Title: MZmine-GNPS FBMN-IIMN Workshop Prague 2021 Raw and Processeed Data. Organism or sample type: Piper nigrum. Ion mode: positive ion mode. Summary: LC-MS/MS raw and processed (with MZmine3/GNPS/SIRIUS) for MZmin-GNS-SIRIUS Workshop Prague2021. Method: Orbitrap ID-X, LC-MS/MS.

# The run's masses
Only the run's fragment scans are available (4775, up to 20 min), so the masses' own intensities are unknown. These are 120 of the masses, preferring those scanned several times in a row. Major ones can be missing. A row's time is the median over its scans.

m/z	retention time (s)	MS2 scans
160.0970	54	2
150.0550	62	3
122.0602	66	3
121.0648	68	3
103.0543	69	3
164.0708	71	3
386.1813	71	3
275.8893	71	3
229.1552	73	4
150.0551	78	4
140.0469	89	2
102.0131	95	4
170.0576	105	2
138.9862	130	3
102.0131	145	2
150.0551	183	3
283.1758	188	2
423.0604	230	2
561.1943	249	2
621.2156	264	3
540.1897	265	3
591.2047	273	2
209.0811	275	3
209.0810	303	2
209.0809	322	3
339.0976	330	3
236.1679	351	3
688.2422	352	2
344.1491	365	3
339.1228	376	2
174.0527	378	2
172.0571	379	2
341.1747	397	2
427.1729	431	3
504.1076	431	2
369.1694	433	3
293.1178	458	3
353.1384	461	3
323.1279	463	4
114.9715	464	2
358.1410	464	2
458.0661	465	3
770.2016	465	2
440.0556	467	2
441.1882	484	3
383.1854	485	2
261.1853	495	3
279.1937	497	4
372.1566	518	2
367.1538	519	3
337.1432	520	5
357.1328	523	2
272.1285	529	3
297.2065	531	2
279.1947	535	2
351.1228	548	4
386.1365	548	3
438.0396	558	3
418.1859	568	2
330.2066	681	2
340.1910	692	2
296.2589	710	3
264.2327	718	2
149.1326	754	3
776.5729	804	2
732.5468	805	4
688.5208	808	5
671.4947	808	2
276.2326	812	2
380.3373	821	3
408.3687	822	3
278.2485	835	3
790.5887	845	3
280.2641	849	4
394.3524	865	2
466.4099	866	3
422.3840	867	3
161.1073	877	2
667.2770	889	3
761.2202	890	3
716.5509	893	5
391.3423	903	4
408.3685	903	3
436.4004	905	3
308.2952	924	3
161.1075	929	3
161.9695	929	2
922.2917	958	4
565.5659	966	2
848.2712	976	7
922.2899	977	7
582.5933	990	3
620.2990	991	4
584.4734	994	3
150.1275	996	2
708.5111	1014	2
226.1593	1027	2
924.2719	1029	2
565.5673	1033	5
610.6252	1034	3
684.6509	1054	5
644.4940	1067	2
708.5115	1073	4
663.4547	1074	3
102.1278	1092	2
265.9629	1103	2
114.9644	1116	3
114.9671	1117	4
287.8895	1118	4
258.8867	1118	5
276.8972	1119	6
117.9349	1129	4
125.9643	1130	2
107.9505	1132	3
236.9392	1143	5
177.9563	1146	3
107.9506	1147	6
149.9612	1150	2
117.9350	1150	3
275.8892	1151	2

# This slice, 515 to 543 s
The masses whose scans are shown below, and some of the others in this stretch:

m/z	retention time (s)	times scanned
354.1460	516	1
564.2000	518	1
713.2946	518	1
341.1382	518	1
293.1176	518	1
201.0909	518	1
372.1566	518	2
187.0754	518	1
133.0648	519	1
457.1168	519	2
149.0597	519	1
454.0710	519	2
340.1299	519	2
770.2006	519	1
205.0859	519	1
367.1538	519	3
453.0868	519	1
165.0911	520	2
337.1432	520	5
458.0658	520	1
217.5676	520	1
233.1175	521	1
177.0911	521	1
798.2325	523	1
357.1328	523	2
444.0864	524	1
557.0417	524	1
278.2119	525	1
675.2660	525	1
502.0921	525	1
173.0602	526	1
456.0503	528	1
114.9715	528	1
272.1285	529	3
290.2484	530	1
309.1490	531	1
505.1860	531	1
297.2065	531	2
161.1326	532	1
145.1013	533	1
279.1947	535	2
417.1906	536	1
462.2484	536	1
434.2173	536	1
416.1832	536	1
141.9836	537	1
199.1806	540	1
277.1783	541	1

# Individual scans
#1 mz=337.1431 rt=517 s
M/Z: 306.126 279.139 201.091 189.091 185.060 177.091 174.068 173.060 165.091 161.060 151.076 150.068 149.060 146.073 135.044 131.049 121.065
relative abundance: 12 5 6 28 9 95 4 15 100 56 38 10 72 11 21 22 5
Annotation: Ion formula C21H21O4+; adduct and structure open.
Assigned peaks:
121.065 = C8H9O+
131.049 = C9H7O+
135.044 = C8H7O2+
146.073 = C10H10O+•
149.060 = C9H9O2+ loss of C12H12O2
151.076 = C9H11O2+ loss of C12H10O2
161.060 = C10H9O2+ loss of C11H12O2
165.091 = C10H13O2+ loss of C11H8O2
173.060 = C11H9O2+ loss of C10H12O2
177.091 = C11H13O2+ loss of C10H8O2
185.060 = C12H9O2+ loss of C9H12O2
189.091 = C12H13O2+ loss of C9H8O2
201.091 = C13H13O2+ loss of C8H8O2

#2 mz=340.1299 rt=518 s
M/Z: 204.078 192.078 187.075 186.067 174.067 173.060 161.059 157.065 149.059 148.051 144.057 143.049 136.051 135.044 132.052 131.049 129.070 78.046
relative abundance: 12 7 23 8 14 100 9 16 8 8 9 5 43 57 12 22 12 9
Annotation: Ranked ion formulas (unconfirmed): C18H18N3O4+, score 0.79. The first would be C18H17N3O4 as [M+H]+. Assuming C18H18N3O4+: fragment formulas: 187.075 C12H11O2+, 173.060 C11H9O2+, 161.059 C10H9O2+, 157.065 C11H9O+, 149.059 C9H9O2+, 143.049 C10H7O+, 135.044 C8H7O2+, 131.049 C9H7O+, 129.070 C10H9+.

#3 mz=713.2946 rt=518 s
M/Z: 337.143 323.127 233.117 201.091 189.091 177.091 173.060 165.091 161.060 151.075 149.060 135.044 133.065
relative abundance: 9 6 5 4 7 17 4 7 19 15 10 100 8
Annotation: Fragments with one fitting formula: 165.091 C10H13O2+, 151.075 C9H11O2+. Ranked ion formulas (unconfirmed): C41H45O11+, score 0.21.

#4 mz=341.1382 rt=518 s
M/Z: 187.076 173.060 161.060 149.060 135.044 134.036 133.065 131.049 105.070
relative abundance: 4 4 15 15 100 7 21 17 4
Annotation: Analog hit: Knemolic acid B | O=C(O)c1c(O)cccc1CCCCCCc1ccc2c(c1)OCO2 | [M+H-H2O]+ | delta +15.9949 | +O. That gives C20H21O5+. Most simply an extra oxygen (hydroxylated or oxidized form), position undetermined. The scaffold is a hypothesis.
Assigned peaks:
105.070 = C8H9+
131.049 = C9H7O+
133.065 = C9H9O+
135.044 = C8H7O2+
149.060 = C9H9O2+ loss of C11H12O3
161.060 = C10H9O2+ loss of C10H12O3
173.060 = C11H9O2+ loss of C9H12O3
187.076 = C12H11O2+ loss of C8H10O3

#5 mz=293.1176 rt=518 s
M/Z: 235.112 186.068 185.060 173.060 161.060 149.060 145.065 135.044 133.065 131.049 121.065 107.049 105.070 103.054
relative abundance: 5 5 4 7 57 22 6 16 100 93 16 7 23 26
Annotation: Ion formula C19H17O3+; adduct and structure open.
Assigned peaks:
103.054 = C8H7+ loss of C11H10O3
105.070 = C8H9+ loss of C11H8O3
107.049 = C7H7O+ loss of C12H10O2
121.065 = C8H9O+ loss of C11H8O2
131.049 = C9H7O+ loss of C10H10O2
133.065 = C9H9O+ loss of C10H8O2
135.044 = C8H7O2+ loss of C11H10O
145.065 = C10H9O+ loss of C9H8O2
149.060 = C9H9O2+ loss of C10H8O
161.060 = C10H9O2+ loss of C9H8O
173.060 = C11H9O2+ loss of C8H8O
185.060 = C12H9O2+ loss of C7H8O
235.112 = C17H15O+ loss of C2H2O2

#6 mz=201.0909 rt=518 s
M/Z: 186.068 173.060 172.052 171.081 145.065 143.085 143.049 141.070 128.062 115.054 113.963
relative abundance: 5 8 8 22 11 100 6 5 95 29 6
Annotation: Ion formula C13H13O2+; adduct and structure open.
Assigned peaks:
115.054 = C9H7+ loss of C4H6O2
128.062 = C10H8+•
141.070 = C11H9+ loss of C2H4O2
143.049 = C10H7O+ loss of C3H6O
143.085 = C11H11+ loss of C2H2O2
145.065 = C10H9O+ loss of C3H4O
171.081 = C12H11O+ loss of CH2O
173.060 = C11H9O2+ loss of C2H4

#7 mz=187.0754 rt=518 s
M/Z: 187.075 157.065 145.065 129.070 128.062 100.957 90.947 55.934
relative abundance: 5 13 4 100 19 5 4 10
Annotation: Ion formula C12H11O2+; adduct and structure open.
Assigned peaks:
128.062 = C10H8+•
129.070 = C10H9+ loss of C2H2O2
145.065 = C10H9O+ loss of C2H2O
157.065 = C11H9O+ loss of CH2O
187.075 = precursor

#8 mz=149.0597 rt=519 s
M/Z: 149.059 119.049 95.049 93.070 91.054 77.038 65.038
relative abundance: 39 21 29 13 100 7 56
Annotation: Ion formula C9H9O2+; adduct and structure open.
Assigned peaks:
65.038 = C5H5+ loss of C4H4O2
77.038 = C6H5+ loss of C3H4O2
91.054 = C7H7+ loss of C2H2O2
93.070 = C7H9+ loss of C2O2
95.049 = C6H7O+ loss of C3H2O
119.049 = C8H7O+ loss of CH2O
149.059 = precursor

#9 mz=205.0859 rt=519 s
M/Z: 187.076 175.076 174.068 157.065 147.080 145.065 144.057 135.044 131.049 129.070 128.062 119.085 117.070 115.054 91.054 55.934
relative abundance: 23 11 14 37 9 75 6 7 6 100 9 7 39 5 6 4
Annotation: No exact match. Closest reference: 1-[3-hydroxy-2-(2-hydroxypropan-2-yl)-2,3-dihydro-1-benzofuran-5-yl]ethanone, CC(=O)c1ccc2c(c1)C(O)C(C(C)(C)O)O2 ([M+H-H2O]+ 219.1016), shifted by -14.0157 (-CH2). That gives C12H13O3+. The link is tentative.
Assigned peaks:
91.054 = C7H7+ loss of C5H6O3
115.054 = C9H7+ loss of C3H6O3
117.070 = C9H9+ loss of C3H4O3
119.085 = C9H11+ loss of C3H2O3
129.070 = C10H9+ loss of C2H4O3
135.044 = C8H7O2+ loss of C4H6O
145.065 = C10H9O+ loss of C2H4O2
157.065 = C11H9O+ loss of CH4O2
174.068 = C11H10O2+•
175.076 = C11H11O2+ loss of CH2O
187.076 = C12H11O2+ loss of H2O

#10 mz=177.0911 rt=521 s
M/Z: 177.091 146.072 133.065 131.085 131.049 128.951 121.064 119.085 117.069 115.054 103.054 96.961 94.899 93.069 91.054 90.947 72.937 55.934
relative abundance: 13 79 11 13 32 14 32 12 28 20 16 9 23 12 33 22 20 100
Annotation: Ion formula C11H13O2+; adduct and structure open.
Assigned peaks:
91.054 = C7H7+ loss of C4H6O2
93.069 = C7H9+ loss of C4H4O2
103.054 = C8H7+ loss of C3H6O2
115.054 = C9H7+ loss of C2H6O2
117.069 = C9H9+ loss of C2H4O2
119.085 = C9H11+ loss of C2H2O2
121.064 = C8H9O+ loss of C3H4O
131.049 = C9H7O+ loss of C2H6O
131.085 = C10H11+ loss of CH2O2
133.065 = C9H9O+ loss of C2H4O
146.072 = C10H10O+•
177.091 = precursor

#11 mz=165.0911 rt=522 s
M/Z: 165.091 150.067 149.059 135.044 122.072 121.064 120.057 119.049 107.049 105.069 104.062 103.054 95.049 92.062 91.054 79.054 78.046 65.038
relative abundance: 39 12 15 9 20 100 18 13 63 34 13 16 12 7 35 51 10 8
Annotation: Ion formula C10H13O2+; adduct and structure open.
Assigned peaks:
65.038 = C5H5+ loss of C5H8O2
78.046 = C6H6+•
79.054 = C6H7+ loss of C4H6O2
91.054 = C7H7+ loss of C3H6O2
95.049 = C6H7O+ loss of C4H6O
103.054 = C8H7+ loss of C2H6O2
104.062 = C8H8+•
105.069 = C8H9+ loss of C2H4O2
107.049 = C7H7O+ loss of C3H6O
119.049 = C8H7O+ loss of C2H6O
120.057 = C8H8O+•
121.064 = C8H9O+ loss of C2H4O
122.072 = C8H10O+•
135.044 = C8H7O2+ loss of C2H6
149.059 = C9H9O2+ loss of CH4
150.067 = C9H10O2+•
165.091 = precursor

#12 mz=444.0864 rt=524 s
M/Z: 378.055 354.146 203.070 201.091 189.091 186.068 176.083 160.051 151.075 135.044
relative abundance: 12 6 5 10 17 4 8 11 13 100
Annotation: Ranked ion formulas (unconfirmed): C20H18N3O7S+, score 0.67. Assuming C20H18N3O7S+: peaks explained: 378.055 C19H12N3O4S+, 203.070 C12H11O3+, 201.091 C13H13O2+, 189.091 C12H13O2+, 151.075 C9H11O2+, 135.044 C8H7O2+.

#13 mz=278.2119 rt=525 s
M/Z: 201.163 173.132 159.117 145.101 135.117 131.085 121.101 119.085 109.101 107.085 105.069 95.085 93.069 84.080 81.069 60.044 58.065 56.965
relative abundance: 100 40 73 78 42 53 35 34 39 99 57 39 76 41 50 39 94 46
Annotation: Ion formula C17H28NO2+; adduct and structure open.
Assigned peaks:
58.065 = C3H8N+
60.044 = C2H6NO+
81.069 = C6H9+ loss of C11H19NO2
84.080 = C5H10N+ loss of C12H18O2
93.069 = C7H9+ loss of C10H19NO2
95.085 = C7H11+ loss of C10H17NO2
105.069 = C8H9+ loss of C9H19NO2
107.085 = C8H11+ loss of C9H17NO2
109.101 = C8H13+ loss of C9H15NO2
119.085 = C9H11+ loss of C8H17NO2
121.101 = C9H13+ loss of C8H15NO2
131.085 = C10H11+ loss of C7H17NO2
135.117 = C10H15+ loss of C7H13NO2
145.101 = C11H13+ loss of C6H15NO2
159.117 = C12H15+ loss of C5H13NO2
173.132 = C13H17+ loss of C4H11NO2
201.163 = C15H21+ loss of C2H7NO2

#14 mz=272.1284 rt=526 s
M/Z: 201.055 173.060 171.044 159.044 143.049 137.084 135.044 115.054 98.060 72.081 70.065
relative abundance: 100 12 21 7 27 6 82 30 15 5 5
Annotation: [M+H]+, C16H17NO3, O=C(C=CC=Cc1ccc2c(c1)OCO2)N1CCCC1, Piperyline [level 2] Regioisomers cannot be ruled out by MS2.
Assigned peaks:
98.060 = C5H8NO+ from *C(=O)N1CCCC1
115.054 = C9H7+ loss of C7H11NO3
135.044 = C8H7O2+ loss of C8H11NO
143.049 = C10H7O+ loss of C6H11NO2
159.044 = C10H7O2+ loss of C6H11NO
171.044 = C11H7O2+ loss of C5H11NO
173.060 = C11H9O2+ from *C=CC=Cc1ccc2c(c1)OCO2
201.055 = C12H9O3+ from *C(=O)C=CC=Cc1ccc2c(c1)OCO2

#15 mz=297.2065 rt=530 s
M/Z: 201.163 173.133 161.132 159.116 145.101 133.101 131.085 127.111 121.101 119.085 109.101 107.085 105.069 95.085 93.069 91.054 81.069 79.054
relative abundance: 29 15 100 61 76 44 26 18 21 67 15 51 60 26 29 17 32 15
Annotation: Tentative composition C17H29O4+.
Assigned peaks:
79.054 = C6H7+
81.069 = C6H9+
91.054 = C7H7+
93.069 = C7H9+
95.085 = C7H11+
105.069 = C8H9+ loss of C9H20O4
107.085 = C8H11+ loss of C9H18O4
109.101 = C8H13+ loss of C9H16O4
119.085 = C9H11+ loss of C8H18O4
121.101 = C9H13+ loss of C8H16O4
127.111 = C8H15O+ loss of C9H14O3
131.085 = C10H11+
133.101 = C10H13+ loss of C7H16O4
145.101 = C11H13+
159.116 = C12H15+
161.132 = C12H17+ loss of C5H12O4
201.163 = C15H21+

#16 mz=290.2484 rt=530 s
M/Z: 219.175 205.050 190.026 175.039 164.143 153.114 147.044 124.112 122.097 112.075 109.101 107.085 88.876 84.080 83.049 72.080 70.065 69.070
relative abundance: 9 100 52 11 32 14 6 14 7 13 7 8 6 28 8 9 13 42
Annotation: Fragments with one fitting formula: 164.143 C11H18N+, 124.112 C8H14N+, 122.097 C8H12N+, 112.075 C6H10NO+, 109.101 C8H13+, 107.085 C8H11+, 84.080 C5H10N+, 83.049 C5H7O+, 72.080 C4H10N+, 70.065 C4H8N+, 69.070 C5H9+. Often a marker: 84.080 (lysine or pipecolate immonium); isomers are possible.

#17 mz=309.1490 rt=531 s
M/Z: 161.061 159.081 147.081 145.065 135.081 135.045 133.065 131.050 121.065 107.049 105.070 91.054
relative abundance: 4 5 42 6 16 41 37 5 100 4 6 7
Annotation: Tentative composition C20H21O3+. Another ion of the same compound would help confirm this.
Assigned peaks:
91.054 = C7H7+
105.070 = C8H9+
107.049 = C7H7O+
121.065 = C8H9O+ loss of C12H12O2
131.050 = C9H7O+ loss of C11H14O2
133.065 = C9H9O+ loss of C11H12O2
135.045 = C8H7O2+ loss of C12H14O
135.081 = C9H11O+ loss of C11H10O2

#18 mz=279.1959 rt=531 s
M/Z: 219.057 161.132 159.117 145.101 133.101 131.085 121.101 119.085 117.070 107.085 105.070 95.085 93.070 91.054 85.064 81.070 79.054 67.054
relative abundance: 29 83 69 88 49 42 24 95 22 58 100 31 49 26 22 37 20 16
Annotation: Ion formula C17H27O3+; adduct and structure open.
Assigned peaks:
67.054 = C5H7+
79.054 = C6H7+
81.070 = C6H9+ loss of C11H18O3
85.064 = C5H9O+ loss of C12H18O2
91.054 = C7H7+ loss of C10H20O3
93.070 = C7H9+ loss of C10H18O3
95.085 = C7H11+ loss of C10H16O3
105.070 = C8H9+ loss of C9H18O3
107.085 = C8H11+ loss of C9H16O3
117.070 = C9H9+ loss of C8H18O3
119.085 = C9H11+ loss of C8H16O3
121.101 = C9H13+ loss of C8H14O3
131.085 = C10H11+ loss of C7H16O3
133.101 = C10H13+ loss of C7H14O3
145.101 = C11H13+ loss of C6H14O3
159.117 = C12H15+ loss of C5H12O3
161.132 = C12H17+ loss of C5H10O3

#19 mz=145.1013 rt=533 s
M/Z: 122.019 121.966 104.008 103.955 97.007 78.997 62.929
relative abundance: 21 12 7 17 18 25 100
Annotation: Tentative composition C11H13+. May be an in-source fragment. Some main peaks are unassigned, so the spectrum may be mixed.

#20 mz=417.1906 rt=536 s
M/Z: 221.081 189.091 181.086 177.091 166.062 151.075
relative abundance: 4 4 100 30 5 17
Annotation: [M+H]+ of C23H28O7; best candidate, uncertain: COc1ccc(CC2COC(=O)C2Cc2cc(OC)c(OC)c(OC)c2)cc1OC. Likely class: Furanoid lignans.
Assigned peaks:
151.075 = C9H11O2+
177.091 = C11H13O2+
181.086 = C10H13O3+
189.091 = C12H13O2+
221.081 = C12H13O4+ loss of C11H16O3
Ranked candidates for C23H28O7 [M+H]+:
COc1ccc(CC2COC(=O)C2Cc2cc(OC)c(OC)c(OC)c2)cc1OC 54%
not listed 46%

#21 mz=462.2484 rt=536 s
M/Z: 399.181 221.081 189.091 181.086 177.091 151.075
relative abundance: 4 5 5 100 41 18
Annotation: Tentative composition C25H36NO7+.
Assigned peaks:
151.075 = C9H11O2+
177.091 = C11H13O2+
181.086 = C10H13O3+
189.091 = C12H13O2+
221.081 = C12H13O4+

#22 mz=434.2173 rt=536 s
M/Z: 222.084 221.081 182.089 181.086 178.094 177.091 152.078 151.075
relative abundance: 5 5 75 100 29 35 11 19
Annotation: Appears at about the same time as scan 20, and the two masses fit one molecule, C23H28O7, as [M+H]+ there and [M+NH4]+ here. [M+NH4]+ of C23H28O7; best candidate, uncertain: COc1ccc(CC2COC(=O)C2Cc2cc(OC)c(OC)c(OC)c2)cc1OC.
Assigned peaks:
151.075 = C9H11O2+
177.091 = C11H13O2+
181.086 = C10H13O3+
221.081 = C12H13O4+
Ranked candidates for C23H28O7 [M+NH4]+:
COc1ccc(CC2COC(=O)C2Cc2cc(OC)c(OC)c(OC)c2)cc1OC 69%
not listed 31%

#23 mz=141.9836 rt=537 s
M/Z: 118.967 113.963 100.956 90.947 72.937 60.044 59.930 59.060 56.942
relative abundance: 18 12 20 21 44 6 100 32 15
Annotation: Likely inorganic or metal-containing ion.

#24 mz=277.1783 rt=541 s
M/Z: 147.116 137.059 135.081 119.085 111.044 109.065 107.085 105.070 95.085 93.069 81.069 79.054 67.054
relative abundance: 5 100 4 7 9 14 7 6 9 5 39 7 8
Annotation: Ion formula C17H25O3+; adduct and structure open.
Assigned peaks:
67.054 = C5H7+
79.054 = C6H7+ loss of C11H18O3
81.069 = C6H9+ loss of C11H16O3
93.069 = C7H9+ loss of C10H16O3
95.085 = C7H11+ loss of C10H14O3
105.070 = C8H9+ loss of C9H16O3
107.085 = C8H11+ loss of C9H14O3
109.065 = C7H9O+ loss of C10H16O2
111.044 = C6H7O2+ loss of C11H18O
119.085 = C9H11+ loss of C8H14O3
137.059 = C8H9O2+ loss of C9H16O
147.116 = C11H15+ loss of C6H10O3

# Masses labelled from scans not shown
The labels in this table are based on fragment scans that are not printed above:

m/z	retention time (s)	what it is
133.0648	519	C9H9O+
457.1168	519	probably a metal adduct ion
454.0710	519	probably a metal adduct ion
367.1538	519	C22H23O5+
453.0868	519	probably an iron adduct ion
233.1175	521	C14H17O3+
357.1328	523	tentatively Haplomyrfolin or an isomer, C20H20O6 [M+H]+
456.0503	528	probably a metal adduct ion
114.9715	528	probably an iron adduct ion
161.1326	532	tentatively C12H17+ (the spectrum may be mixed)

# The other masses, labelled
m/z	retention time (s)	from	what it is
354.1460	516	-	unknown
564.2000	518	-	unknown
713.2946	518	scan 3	unknown
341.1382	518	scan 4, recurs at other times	C20H21O5+ (perhaps background, or a peak's tail)
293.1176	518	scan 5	C19H17O3+
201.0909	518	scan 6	C13H13O2+
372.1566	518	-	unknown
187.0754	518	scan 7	C12H11O2+
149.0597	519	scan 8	C9H9O2+
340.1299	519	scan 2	unknown
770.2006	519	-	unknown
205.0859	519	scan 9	C12H13O3+
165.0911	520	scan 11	C10H13O2+
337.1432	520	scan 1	C21H21O4+
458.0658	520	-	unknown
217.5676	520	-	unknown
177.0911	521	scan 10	C11H13O2+
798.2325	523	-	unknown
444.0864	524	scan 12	unknown
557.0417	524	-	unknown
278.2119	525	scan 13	C17H28NO2+
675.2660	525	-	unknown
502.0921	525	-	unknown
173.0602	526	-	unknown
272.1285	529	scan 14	putatively Piperyline, C16H17NO3 [M+H]+
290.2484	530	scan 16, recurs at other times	unknown (perhaps background, or a peak's tail)
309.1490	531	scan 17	tentatively C20H21O3+
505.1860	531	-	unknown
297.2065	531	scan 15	tentatively C17H29O4+
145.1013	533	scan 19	tentatively C11H13+ (the spectrum may be mixed)
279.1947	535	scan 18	C17H27O3+
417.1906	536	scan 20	tentatively COc1ccc(CC2COC(=O)C2Cc2cc(OC)c(OC)c(OC)c2)cc1OC, C23H28O7 [M+H]+
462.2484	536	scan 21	tentatively C25H36NO7+
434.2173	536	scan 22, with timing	probably [M+NH4]+ of the molecule that gives 417.1906 (C23H28O7)
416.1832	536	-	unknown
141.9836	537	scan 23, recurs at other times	probably an inorganic or metal-containing ion (perhaps background, or a peak's tail)
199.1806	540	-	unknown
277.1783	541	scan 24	C17H25O3+

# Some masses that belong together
- At 536 s, 2 masses probably come from one molecule, tentatively COc1ccc(CC2COC(=O)C2Cc2cc(OC)c(OC)c(OC)c2)cc1OC (C23H28O7): 417.1906 [M+H]+ and 434.2173 [M+NH4]+.